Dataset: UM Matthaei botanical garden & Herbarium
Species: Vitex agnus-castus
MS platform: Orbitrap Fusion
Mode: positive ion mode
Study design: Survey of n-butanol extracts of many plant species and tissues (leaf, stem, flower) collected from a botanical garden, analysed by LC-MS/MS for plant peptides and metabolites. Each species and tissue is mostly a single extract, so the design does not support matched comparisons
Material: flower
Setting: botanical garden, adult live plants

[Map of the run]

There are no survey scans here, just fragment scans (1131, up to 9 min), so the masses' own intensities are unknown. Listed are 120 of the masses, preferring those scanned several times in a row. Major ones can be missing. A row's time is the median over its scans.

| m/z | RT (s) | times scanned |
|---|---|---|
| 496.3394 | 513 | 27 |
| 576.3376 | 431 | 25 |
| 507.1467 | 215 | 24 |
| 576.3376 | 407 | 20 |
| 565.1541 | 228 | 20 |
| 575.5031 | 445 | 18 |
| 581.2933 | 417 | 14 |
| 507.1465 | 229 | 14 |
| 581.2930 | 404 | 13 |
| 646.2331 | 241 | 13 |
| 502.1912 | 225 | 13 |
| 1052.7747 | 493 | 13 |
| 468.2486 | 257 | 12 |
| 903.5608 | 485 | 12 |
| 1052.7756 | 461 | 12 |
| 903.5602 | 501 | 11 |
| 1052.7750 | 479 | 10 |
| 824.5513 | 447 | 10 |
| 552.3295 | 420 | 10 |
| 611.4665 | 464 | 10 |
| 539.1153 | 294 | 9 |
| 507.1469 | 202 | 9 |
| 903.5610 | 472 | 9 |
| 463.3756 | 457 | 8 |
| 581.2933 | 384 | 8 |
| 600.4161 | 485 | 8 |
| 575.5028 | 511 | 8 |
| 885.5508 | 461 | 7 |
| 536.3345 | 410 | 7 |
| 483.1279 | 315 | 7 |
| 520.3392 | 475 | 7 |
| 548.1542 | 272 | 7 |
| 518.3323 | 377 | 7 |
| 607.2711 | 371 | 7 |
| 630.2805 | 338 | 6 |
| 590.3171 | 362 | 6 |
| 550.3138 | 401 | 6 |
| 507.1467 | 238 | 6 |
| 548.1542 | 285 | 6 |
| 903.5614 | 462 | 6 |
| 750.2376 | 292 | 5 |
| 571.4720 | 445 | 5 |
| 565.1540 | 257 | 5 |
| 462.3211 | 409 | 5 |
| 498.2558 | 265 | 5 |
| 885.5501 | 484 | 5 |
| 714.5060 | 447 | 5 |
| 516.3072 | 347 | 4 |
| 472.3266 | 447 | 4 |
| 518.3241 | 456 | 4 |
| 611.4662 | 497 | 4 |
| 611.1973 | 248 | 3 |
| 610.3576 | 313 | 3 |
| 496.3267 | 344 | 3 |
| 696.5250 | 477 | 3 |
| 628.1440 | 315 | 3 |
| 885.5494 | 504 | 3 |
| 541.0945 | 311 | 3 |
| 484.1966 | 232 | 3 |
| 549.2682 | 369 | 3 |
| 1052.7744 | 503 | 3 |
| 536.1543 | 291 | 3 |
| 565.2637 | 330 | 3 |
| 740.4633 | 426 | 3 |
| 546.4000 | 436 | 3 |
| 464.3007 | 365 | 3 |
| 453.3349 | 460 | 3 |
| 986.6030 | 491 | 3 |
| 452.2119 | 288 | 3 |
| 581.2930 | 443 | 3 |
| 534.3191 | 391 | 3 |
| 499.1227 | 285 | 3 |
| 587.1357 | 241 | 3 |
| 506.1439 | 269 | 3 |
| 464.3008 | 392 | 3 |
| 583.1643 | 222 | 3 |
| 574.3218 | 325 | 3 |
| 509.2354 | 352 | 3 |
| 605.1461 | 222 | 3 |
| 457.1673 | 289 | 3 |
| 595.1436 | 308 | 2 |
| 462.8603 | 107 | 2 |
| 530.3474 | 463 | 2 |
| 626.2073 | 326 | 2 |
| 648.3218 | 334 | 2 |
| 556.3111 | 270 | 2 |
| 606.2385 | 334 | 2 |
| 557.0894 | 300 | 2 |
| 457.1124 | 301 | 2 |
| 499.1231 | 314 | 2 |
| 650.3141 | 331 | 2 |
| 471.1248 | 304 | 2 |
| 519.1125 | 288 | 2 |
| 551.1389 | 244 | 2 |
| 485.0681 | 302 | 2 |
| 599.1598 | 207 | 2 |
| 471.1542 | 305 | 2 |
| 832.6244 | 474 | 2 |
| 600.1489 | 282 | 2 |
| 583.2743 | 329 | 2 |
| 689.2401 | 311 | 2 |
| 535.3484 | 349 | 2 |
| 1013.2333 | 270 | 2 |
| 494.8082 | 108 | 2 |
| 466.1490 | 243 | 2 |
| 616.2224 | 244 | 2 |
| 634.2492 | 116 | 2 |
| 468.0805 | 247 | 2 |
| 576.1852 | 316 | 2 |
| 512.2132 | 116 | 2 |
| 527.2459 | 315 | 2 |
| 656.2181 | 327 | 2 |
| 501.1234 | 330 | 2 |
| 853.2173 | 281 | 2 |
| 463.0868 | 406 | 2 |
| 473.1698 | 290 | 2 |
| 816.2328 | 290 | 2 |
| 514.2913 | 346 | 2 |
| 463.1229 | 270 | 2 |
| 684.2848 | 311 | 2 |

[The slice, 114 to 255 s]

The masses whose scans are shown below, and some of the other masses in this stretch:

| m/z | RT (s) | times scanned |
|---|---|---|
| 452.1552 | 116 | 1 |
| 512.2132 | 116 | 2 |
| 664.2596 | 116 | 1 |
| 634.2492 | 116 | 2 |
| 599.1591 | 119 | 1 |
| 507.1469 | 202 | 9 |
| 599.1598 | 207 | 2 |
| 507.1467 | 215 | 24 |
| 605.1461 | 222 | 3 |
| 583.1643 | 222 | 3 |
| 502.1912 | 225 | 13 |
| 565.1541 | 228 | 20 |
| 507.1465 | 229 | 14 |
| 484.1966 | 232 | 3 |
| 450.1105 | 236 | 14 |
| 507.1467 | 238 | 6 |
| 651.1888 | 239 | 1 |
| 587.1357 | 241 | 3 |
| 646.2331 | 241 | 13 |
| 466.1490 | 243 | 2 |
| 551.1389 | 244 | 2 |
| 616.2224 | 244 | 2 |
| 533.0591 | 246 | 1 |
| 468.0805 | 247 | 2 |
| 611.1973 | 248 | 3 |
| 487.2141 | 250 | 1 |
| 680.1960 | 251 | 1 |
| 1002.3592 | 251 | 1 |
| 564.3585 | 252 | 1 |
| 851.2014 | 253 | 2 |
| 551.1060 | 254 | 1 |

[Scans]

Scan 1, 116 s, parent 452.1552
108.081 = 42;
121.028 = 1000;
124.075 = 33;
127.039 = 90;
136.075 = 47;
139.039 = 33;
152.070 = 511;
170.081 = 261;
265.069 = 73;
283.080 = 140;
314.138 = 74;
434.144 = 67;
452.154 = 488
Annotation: Ion formula C21H26NO10+; adduct and structure open.
Peaks: 108.081: C7H10N+; 121.028: C7H5O2+; 127.039: C6H7O3+; 136.075: C8H10NO+; 152.070: C8H10NO2+; 170.081: C8H12NO3+; 283.080: C13H15O7+ (C8H11NO3 lost); 314.138: C18H20NO4+ (C3H6O6 lost); 434.144: C21H24NO9+ (H2O lost); 452.154: C21H26NO10+ precursor

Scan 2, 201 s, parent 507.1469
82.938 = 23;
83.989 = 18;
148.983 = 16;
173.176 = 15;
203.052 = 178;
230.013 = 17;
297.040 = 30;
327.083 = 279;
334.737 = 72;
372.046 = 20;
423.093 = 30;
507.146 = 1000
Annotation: Likely formula C22H28O12 ([M+Na]+, ion C22H28NaO12+).
Candidates for C22H28O12 [M+Na]+, with the chance of each: O=C(OC1CC(O)(CO)C2C(OC3OC(CO)C(O)C(O)C3O)OC=CC12)c1ccc(O)cc1 (0.08); 3,4-Dihydrocatalposide, O=C(OC1C2CCOC(OC3OC(CO)C(O)C(O)C3O)C2C2(CO)OC12)c1ccc(O)cc1 (0.04); other (0.88)
Peaks: 203.052: C6H12NaO6+; 327.083: C16H16NaO6+ (C6H12O6 lost); 423.093: C19H19O11+; 507.146: C22H28NaO12+ precursor

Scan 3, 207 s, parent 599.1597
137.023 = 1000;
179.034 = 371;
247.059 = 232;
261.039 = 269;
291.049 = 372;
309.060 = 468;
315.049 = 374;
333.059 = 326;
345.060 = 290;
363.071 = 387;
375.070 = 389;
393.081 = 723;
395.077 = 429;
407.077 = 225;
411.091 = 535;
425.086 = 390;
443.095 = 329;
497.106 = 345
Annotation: Likely formula C26H30O16 ([M+H]+, ion C26H31O16+).
Peaks: 137.023: C7H5O3+; 179.034: C9H7O4+; 247.059: C13H11O5+; 261.039: C13H9O6+; 291.049: C14H11O7+; 309.060: C14H13O8+; 315.049: C16H11O7+; 333.059: C16H13O8+; 345.060: C17H13O8+; 363.071: C17H15O9+; 375.070: C18H15O9+; 393.081: C18H17O10+; 411.091: C18H19O11+ (C8H12O5 lost); 497.106: C25H21O11+

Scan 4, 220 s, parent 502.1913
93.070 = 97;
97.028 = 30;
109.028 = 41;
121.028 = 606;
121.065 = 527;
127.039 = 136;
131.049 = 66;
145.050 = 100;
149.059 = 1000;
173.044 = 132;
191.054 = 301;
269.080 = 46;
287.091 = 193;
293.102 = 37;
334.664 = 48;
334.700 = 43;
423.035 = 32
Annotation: Likely formula C22H28O12 ([M+NH4]+, ion C22H32NO12+).
Candidates for C22H28O12 [M+NH4]+, with the chance of each: O=C(OC1CC(O)(CO)C2C(OC3OC(CO)C(O)C(O)C3O)OC=CC12)c1ccc(O)cc1 (0.06); 3,4-Dihydrocatalposide, O=C(OC1C2CCOC(OC3OC(CO)C(O)C(O)C3O)C2C2(CO)OC12)c1ccc(O)cc1 (0.04); other (0.90)
Peaks: 93.070: C7H9+; 109.028: C6H5O2+; 121.028: C7H5O2+; 121.065: C8H9O+; 127.039: C6H7O3+; 131.049: C9H7O+; 145.050: C6H9O4+; 149.059: C9H9O2+; 173.044: C7H9O5+; 191.054: C7H11O6+; 269.080: C16H13O4+

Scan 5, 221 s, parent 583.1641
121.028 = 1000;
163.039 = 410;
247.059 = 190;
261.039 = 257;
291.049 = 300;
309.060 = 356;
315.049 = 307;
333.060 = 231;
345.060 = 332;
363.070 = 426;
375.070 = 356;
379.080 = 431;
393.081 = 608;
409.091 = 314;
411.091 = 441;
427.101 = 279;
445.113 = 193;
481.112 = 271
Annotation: Likely formula C26H30O15 ([M+H]+, ion C26H31O15+).
Candidates for C26H30O15 [M+H]+, with the chance of each: O=C(CC(=O)c1c(O)c(C2OCC(O)C(O)C2O)c(O)c(C2OC(CO)C(O)C(O)C2O)c1O)c1ccc(O)cc1 (0.13); other (0.87)
Peaks: 121.028: C7H5O2+; 163.039: C9H7O3+; 247.059: C13H11O5+; 261.039: C13H9O6+; 291.049: C14H11O7+; 309.060: C14H13O8+; 315.049: C16H11O7+; 333.060: C16H13O8+; 345.060: C17H13O8+; 363.070: C17H15O9+; 375.070: C18H15O9+; 393.081: C18H17O10+ (C8H14O5 lost); 411.091: C18H19O11+ (C8H12O4 lost); 445.113: C22H21O10+ (C4H10O5 lost); 481.112: C25H21O10+

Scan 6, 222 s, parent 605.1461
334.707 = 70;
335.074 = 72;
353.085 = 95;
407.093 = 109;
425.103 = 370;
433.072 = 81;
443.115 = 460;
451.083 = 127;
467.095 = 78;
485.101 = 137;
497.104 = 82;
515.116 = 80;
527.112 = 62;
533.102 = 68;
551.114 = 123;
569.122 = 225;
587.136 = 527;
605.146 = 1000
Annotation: Elutes with scan 5, and together they fit one molecule, C26H30O15, as [M+H]+ there and [M+Na]+ here. [M+Na]+ of C26H30O15; a weak lead is O=C(CC(=O)c1c(O)c(C2OCC(O)C(O)C2O)c(O)c(C2OC(CO)C(O)C(O)C2O)c1O)c1ccc(O)cc1 or something close to it.
Candidates for C26H30O15 [M+Na]+, with the chance of each: O=C(CC(=O)c1c(O)c(C2OCC(O)C(O)C2O)c(O)c(C2OC(CO)C(O)C(O)C2O)c1O)c1ccc(O)cc1 (0.37); other (0.63)
Peaks: 335.074: C14H16NaO8+; 353.085: C14H18NaO9+; 407.093: C17H20NaO10+ (C9H10O5 lost); 443.115: C17H24NaO12+ (C9H6O3 lost); 451.083: C18H20NaO12+ (C8H10O3 lost); 467.095: C22H20NaO10+ (C4H10O5 lost); 497.104: C23H22NaO11+ (C3H8O4 lost); 587.136: C26H28NaO14+ (H2O lost); 605.146: C26H30NaO15+ precursor

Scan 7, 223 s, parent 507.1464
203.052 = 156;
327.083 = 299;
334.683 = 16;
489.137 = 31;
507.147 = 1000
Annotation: Likely formula C22H28O12 ([M+Na]+, ion C22H28NaO12+).
Candidates for C22H28O12 [M+Na]+, with the chance of each: O=C(OC1CC(O)(CO)C2C(OC3OC(CO)C(O)C(O)C3O)OC=CC12)c1ccc(O)cc1 (0.08); 3,4-Dihydrocatalposide, O=C(OC1C2CCOC(OC3OC(CO)C(O)C(O)C3O)C2C2(CO)OC12)c1ccc(O)cc1 (0.04); other (0.88)
Peaks: 203.052: C6H12NaO6+; 327.083: C16H16NaO6+ (C6H12O6 lost); 489.137: C22H26NaO11+ (H2O lost); 507.147: C22H28NaO12+ precursor

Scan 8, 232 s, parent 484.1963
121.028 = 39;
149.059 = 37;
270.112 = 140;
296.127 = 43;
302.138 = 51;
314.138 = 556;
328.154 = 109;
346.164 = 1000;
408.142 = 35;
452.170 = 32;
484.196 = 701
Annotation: Ion formula probably C26H30NO8+.
Peaks: 270.112: C16H16NO3+; 296.127: C18H18NO3+ (C8H12O5 lost); 302.138: C17H20NO4+ (C9H10O4 lost); 314.138: C18H20NO4+ (C8H10O4 lost); 328.154: C19H22NO4+ (C7H8O4 lost); 346.164: C19H24NO5+ (C7H6O3 lost); 484.196: C26H30NO8+ precursor

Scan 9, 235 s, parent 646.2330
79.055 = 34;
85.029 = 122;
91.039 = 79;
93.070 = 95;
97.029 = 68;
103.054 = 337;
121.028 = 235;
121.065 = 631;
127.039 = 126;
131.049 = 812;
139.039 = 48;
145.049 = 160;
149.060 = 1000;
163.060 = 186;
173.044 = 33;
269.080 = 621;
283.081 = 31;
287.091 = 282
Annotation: Likely formula C28H36O16 ([M+NH4]+, ion C28H40NO16+).
Candidates for C28H36O16 [M+NH4]+, with the chance of each: O=C(OCC1=CC(OC2OC(CO)C(O)C(O)C2O)C2C=COC(OC3OC(CO)C(O)C(O)C3O)C12)c1ccc(O)cc1 (in silico) (0.07); O=C(OCC1=CC(O)C2C=COC(OC3OC(COC4OC(CO)C(O)C(O)C4O)C(O)C(O)C3O)C12)c1ccc(O)cc1 (in silico) (0.03); other (0.90)
Peaks: 85.029: C4H5O2+; 91.039: C3H7O3+; 93.070: C7H9+; 97.029: C5H5O2+; 103.054: C8H7+; 121.028: C7H5O2+; 121.065: C8H9O+; 127.039: C6H7O3+; 131.049: C9H7O+; 139.039: C7H7O3+; 145.049: C6H9O4+; 149.060: C9H9O2+; 163.060: C6H11O5+; 269.080: C16H13O4+; 287.091: C16H15O5+

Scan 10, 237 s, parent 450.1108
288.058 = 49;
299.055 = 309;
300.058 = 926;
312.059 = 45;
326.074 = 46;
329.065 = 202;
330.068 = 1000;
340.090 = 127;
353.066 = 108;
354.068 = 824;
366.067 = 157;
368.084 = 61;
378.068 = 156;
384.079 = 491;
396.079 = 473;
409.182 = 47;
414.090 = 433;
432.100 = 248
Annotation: Precursor loses H2O to 432.100, 2 H2O to 414.090, 3 H2O to 396.079. Formula candidates: C21H21N3NaO5S+, score 0.10.

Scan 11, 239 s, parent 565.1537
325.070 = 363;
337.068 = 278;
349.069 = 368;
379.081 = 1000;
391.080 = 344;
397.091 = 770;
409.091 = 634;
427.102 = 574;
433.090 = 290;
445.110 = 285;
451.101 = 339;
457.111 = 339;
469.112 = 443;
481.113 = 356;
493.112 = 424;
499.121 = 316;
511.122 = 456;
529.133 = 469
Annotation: Ion formula C26H29O14+; adduct and structure open.
Peaks: 325.070: C18H13O6+; 397.091: C21H17O8+ (C5H12O6 lost); 427.102: C22H19O9+ (C4H10O5 lost); 451.101: C24H19O9+; 469.112: C24H21O10+; 481.113: C25H21O10+; 493.112: C26H21O10+; 511.122: C26H23O11+ (3 H2O lost); 529.133: C26H25O12+ (2 H2O lost)

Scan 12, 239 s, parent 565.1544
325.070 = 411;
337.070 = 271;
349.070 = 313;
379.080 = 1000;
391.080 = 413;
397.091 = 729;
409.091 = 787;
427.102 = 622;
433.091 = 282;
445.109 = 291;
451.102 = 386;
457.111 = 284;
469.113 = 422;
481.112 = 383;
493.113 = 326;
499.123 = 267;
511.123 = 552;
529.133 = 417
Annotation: Ion formula C26H29O14+; adduct and structure open.
Peaks: 325.070: C18H13O6+; 337.070: C19H13O6+; 397.091: C21H17O8+ (C5H12O6 lost); 427.102: C22H19O9+ (C4H10O5 lost); 433.091: C24H17O8+; 451.102: C24H19O9+; 457.111: C23H21O10+ (C3H8O4 lost); 469.113: C24H21O10+; 481.112: C25H21O10+; 493.113: C26H21O10+; 499.123: C25H23O11+; 511.123: C26H23O11+ (3 H2O lost); 529.133: C26H25O12+ (2 H2O lost)

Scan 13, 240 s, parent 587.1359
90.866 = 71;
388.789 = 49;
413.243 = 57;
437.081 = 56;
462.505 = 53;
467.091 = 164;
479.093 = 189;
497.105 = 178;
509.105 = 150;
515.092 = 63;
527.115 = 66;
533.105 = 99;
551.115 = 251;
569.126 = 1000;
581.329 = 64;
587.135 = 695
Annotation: Tentatively Schaftoside, O=c1cc(-c2ccc(O)cc2)oc2c(C3OCC(O)C(O)C3O)c(O)c(C3OC(CO)C(O)C(O)C3O)c(O)c12 (C26H28O14, [M+Na]+).
Candidates for C26H28O14 [M+Na]+, with the chance of each: Schaftoside, O=c1cc(-c2ccc(O)cc2)oc2c(C3OCC(O)C(O)C3O)c(O)c(C3OC(CO)C(O)C(O)C3O)c(O)c12 (0.61); Isoschaftoside, O=c1cc(-c2ccc(O)cc2)oc2c(C3OC(CO)C(O)C(O)C3O)c(O)c(C3OCC(O)C(O)C3O)c(O)c12 (0.11); COc1ccc(-c2cc(=O)c3c(O)c(C4OCC(O)C(O)C4O)c(O)c(C4OCC(O)C(O)C4O)c3o2)cc1O (0.03); other (0.25)
Peaks: 479.093: C23H20NaO10+ (C3H8O4 lost); 497.105: C23H22NaO11+ (C3H6O3 lost); 509.105: C24H22NaO11+ (C2H6O3 lost); 527.115: C24H24NaO12+ (C2H4O2 lost); 569.126: C26H26NaO13+ (H2O lost); 587.135: C26H28NaO14+ precursor

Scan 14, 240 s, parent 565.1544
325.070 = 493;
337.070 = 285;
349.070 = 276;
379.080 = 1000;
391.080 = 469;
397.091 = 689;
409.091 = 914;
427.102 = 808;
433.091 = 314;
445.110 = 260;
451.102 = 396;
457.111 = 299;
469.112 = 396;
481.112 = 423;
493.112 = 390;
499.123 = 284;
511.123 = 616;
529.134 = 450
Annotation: Ion formula C26H29O14+; adduct and structure open.
Peaks: 325.070: C18H13O6+; 337.070: C19H13O6+; 397.091: C21H17O8+ (C5H12O6 lost); 427.102: C22H19O9+ (C4H10O5 lost); 433.091: C24H17O8+; 451.102: C24H19O9+; 457.111: C23H21O10+ (C3H8O4 lost); 469.112: C24H21O10+; 481.112: C25H21O10+; 493.112: C26H21O10+; 499.123: C25H23O11+; 511.123: C26H23O11+ (3 H2O lost); 529.134: C26H25O12+ (2 H2O lost)

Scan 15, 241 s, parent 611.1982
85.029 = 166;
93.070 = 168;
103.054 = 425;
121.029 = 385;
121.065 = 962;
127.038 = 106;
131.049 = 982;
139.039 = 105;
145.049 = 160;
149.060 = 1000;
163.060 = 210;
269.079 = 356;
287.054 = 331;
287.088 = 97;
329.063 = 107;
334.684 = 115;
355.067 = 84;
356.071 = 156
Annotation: Ion formula C28H35O15+; adduct and structure open.
Peaks: 85.029: C4H5O2+; 93.070: C7H9+; 103.054: C8H7+; 121.029: C7H5O2+; 121.065: C8H9O+; 127.038: C6H7O3+; 131.049: C9H7O+; 139.039: C7H7O3+; 145.049: C6H9O4+; 149.060: C9H9O2+; 163.060: C6H11O5+; 287.054: C15H11O6+; 355.067: C15H15O10+

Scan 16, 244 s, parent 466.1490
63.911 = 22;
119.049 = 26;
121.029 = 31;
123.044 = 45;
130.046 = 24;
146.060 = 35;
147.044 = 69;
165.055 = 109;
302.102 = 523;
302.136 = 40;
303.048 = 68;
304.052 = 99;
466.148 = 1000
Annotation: Formula candidates: C17H28N3O10S+, score 0.22.

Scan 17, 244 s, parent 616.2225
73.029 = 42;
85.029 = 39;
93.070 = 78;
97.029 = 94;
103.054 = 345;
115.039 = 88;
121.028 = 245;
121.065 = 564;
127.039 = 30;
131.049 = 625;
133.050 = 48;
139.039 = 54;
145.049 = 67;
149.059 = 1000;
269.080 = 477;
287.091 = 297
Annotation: Likely formula C27H34O15 ([M+NH4]+, ion C27H38NO15+).
Peaks: 73.029: C3H5O2+; 93.070: C7H9+; 97.029: C5H5O2+; 103.054: C8H7+; 115.039: C5H7O3+; 121.028: C7H5O2+; 121.065: C8H9O+; 131.049: C9H7O+; 133.050: C5H9O4+; 139.039: C7H7O3+; 145.049: C6H9O4+; 149.059: C9H9O2+; 269.080: C16H13O4+; 287.091: C16H15O5+

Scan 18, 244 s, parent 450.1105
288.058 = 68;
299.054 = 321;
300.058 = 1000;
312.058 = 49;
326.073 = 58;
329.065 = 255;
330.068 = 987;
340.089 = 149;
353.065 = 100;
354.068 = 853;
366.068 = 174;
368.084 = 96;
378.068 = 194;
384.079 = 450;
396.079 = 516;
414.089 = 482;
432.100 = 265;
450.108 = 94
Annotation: Precursor loses H2O to 432.100, 2 H2O to 414.089, 3 H2O to 396.079. Formula candidates: C21H21N3NaO5S+, score 0.16.

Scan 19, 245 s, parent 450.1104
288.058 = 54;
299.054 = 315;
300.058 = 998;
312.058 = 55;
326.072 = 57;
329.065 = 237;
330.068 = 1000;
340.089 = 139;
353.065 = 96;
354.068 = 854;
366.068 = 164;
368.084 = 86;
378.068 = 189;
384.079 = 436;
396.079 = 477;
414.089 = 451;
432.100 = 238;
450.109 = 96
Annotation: Precursor loses H2O to 432.100, 2 H2O to 414.089, 3 H2O to 396.079. Formula candidates: C21H21N3NaO5S+, score 0.21.

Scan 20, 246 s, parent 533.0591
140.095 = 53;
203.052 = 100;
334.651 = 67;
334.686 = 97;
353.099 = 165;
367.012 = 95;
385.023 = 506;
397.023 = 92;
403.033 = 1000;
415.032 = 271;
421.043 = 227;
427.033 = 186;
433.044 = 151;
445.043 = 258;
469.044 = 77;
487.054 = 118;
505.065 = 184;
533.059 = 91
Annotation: Precursor loses CO to 505.065, CH2O2 to 487.054.

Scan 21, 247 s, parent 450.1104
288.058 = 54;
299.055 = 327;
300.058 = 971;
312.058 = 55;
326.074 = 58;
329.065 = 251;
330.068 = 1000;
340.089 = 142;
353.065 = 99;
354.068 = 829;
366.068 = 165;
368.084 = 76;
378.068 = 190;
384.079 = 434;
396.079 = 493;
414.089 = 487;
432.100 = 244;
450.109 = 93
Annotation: Precursor loses H2O to 432.100, 2 H2O to 414.089, 3 H2O to 396.079. Formula candidates: C21H21N3NaO5S+, score 0.14.

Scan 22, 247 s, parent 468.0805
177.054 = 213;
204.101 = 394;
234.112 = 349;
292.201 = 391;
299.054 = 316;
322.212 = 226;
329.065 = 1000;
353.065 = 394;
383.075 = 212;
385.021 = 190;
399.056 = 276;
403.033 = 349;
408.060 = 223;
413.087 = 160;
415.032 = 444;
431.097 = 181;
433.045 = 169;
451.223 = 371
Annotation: Precursor loses H2O + NH3 to 433.045, C2H4O2 to 408.060.

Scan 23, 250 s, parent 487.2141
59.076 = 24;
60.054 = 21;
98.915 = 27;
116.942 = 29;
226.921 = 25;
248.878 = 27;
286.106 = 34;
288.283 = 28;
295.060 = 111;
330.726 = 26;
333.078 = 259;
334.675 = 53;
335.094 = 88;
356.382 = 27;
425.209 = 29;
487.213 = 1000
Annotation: Ion formula probably C21H36NaO11+. This scan alone may not settle the call.
Candidates for C21H36O11 [M+Na]+, with the chance of each: C=CC(C)(CCC=C(C)CO)OC1OC(COC2OCC(O)C(O)C2O)C(O)C(O)C1O (0.11); C=CC(C)(CCC=C(C)CO)OC1OC(COC2OCC(O)(CO)C2O)C(O)C(O)C1O (0.07); other (0.82)
Peaks: 286.106: C13H18O7+•; 333.078: C11H18NaO10+ (C10H18O lost); 335.094: C11H20NaO10+ (C10H16O lost); 487.213: C21H36NaO11+ precursor

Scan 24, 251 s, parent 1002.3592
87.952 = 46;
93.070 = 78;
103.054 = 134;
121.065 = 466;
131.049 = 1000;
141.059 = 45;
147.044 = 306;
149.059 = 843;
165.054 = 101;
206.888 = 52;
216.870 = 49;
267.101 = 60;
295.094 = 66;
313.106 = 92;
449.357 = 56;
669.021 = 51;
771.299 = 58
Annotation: Likely formula C48H56O22 ([M+NH4]+, ion C48H60NO22+).
Peaks: 93.070: C7H9+; 103.054: C8H7+; 121.065: C8H9O+; 131.049: C9H7O+; 147.044: C9H7O2+; 149.059: C9H9O2+; 165.054: C9H9O3+; 267.101: C17H15O3+; 313.106: C18H17O5+; 669.021: C25H17O22+; 771.299: C43H47O13+

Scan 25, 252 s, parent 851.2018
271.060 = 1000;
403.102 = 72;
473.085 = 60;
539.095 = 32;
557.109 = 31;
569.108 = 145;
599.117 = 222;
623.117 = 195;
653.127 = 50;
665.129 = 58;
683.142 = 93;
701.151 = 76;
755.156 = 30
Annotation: Likely formula C41H38O20 ([M+H]+, ion C41H39O20+).
Peaks: 271.060: C15H11O5+; 403.102: C20H19O9+; 473.085: C26H17O9+; 569.108: C31H21O11+; 599.117: C32H23O12+; 623.117: C34H23O12+; 653.127: C35H25O13+ (C6H14O7 lost); 683.142: C36H27O14+ (C5H12O6 lost); 701.151: C36H29O15+ (C5H10O5 lost)

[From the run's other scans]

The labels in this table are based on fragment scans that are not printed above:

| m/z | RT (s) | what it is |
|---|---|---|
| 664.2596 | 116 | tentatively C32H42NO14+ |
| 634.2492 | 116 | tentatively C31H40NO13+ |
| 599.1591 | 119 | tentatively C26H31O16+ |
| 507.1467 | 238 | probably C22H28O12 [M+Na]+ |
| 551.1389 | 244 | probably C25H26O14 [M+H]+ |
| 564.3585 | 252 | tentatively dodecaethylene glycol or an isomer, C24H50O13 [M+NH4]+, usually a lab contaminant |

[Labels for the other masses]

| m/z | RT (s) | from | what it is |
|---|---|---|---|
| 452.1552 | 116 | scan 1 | C21H26NO10+ |
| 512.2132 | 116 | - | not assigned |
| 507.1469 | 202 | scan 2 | probably C22H28O12 [M+Na]+ |
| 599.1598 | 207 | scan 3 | probably C26H30O16 [M+H]+ |
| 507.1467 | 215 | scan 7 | probably C22H28O12 [M+Na]+ |
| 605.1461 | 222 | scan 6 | tentatively O=C(CC(=O)c1c(O)c(C2OCC(O)C(O)C2O)c(O)c(C2OC(CO)C(O)C(O)C2O)c1O)c1ccc(O)cc1 or an isomer, C26H30O15 [M+Na]+ |
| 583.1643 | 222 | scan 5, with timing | probably [M+H]+ of the molecule that gives 605.1461 (C26H30O15) |
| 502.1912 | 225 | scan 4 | probably C22H28O12 [M+NH4]+ |
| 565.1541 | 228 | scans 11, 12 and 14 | C26H29O14+ |
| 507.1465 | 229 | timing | probably [M+Na]+ of the molecule that gives 502.1912 (C22H28O12) |
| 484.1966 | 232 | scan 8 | tentatively C26H30NO8+ |
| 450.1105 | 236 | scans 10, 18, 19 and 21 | not assigned |
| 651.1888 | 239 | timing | probably [M+Na]+ of the molecule that gives 646.2331 (C28H36O16) |
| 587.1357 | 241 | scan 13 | tentatively Schaftoside, C26H28O14 [M+Na]+ |
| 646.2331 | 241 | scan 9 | probably C28H36O16 [M+NH4]+ |
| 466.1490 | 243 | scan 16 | not assigned |
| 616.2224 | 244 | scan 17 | probably C27H34O15 [M+NH4]+ |
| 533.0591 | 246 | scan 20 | not assigned |
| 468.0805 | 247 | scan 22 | not assigned |
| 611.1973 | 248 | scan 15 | C28H35O15+ |
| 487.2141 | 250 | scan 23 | tentatively C21H36NaO11+ |
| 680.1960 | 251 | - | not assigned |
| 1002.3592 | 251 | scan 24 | probably C48H56O22 [M+NH4]+ |
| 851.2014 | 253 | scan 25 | probably C41H38O20 [M+H]+ |
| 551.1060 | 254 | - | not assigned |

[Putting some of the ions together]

- At 222 s, 2 masses probably come from one molecule, tentatively O=C(CC(=O)c1c(O)c(C2OCC(O)C(O)C2O)c(O)c(C2OC(CO)C(O)C(O)C2O)c1O)c1ccc(O)cc1 or an isomer (C26H30O15): 605.1461 [M+Na]+ and 583.1643 [M+H]+.
- At 225 s, 2 masses probably come from one molecule, C22H28O12: 502.1912 [M+NH4]+ and 507.1465 [M+Na]+.
- At 241 s, 2 masses probably come from one molecule, C28H36O16: 646.2331 [M+NH4]+ and 651.1888 [M+Na]+.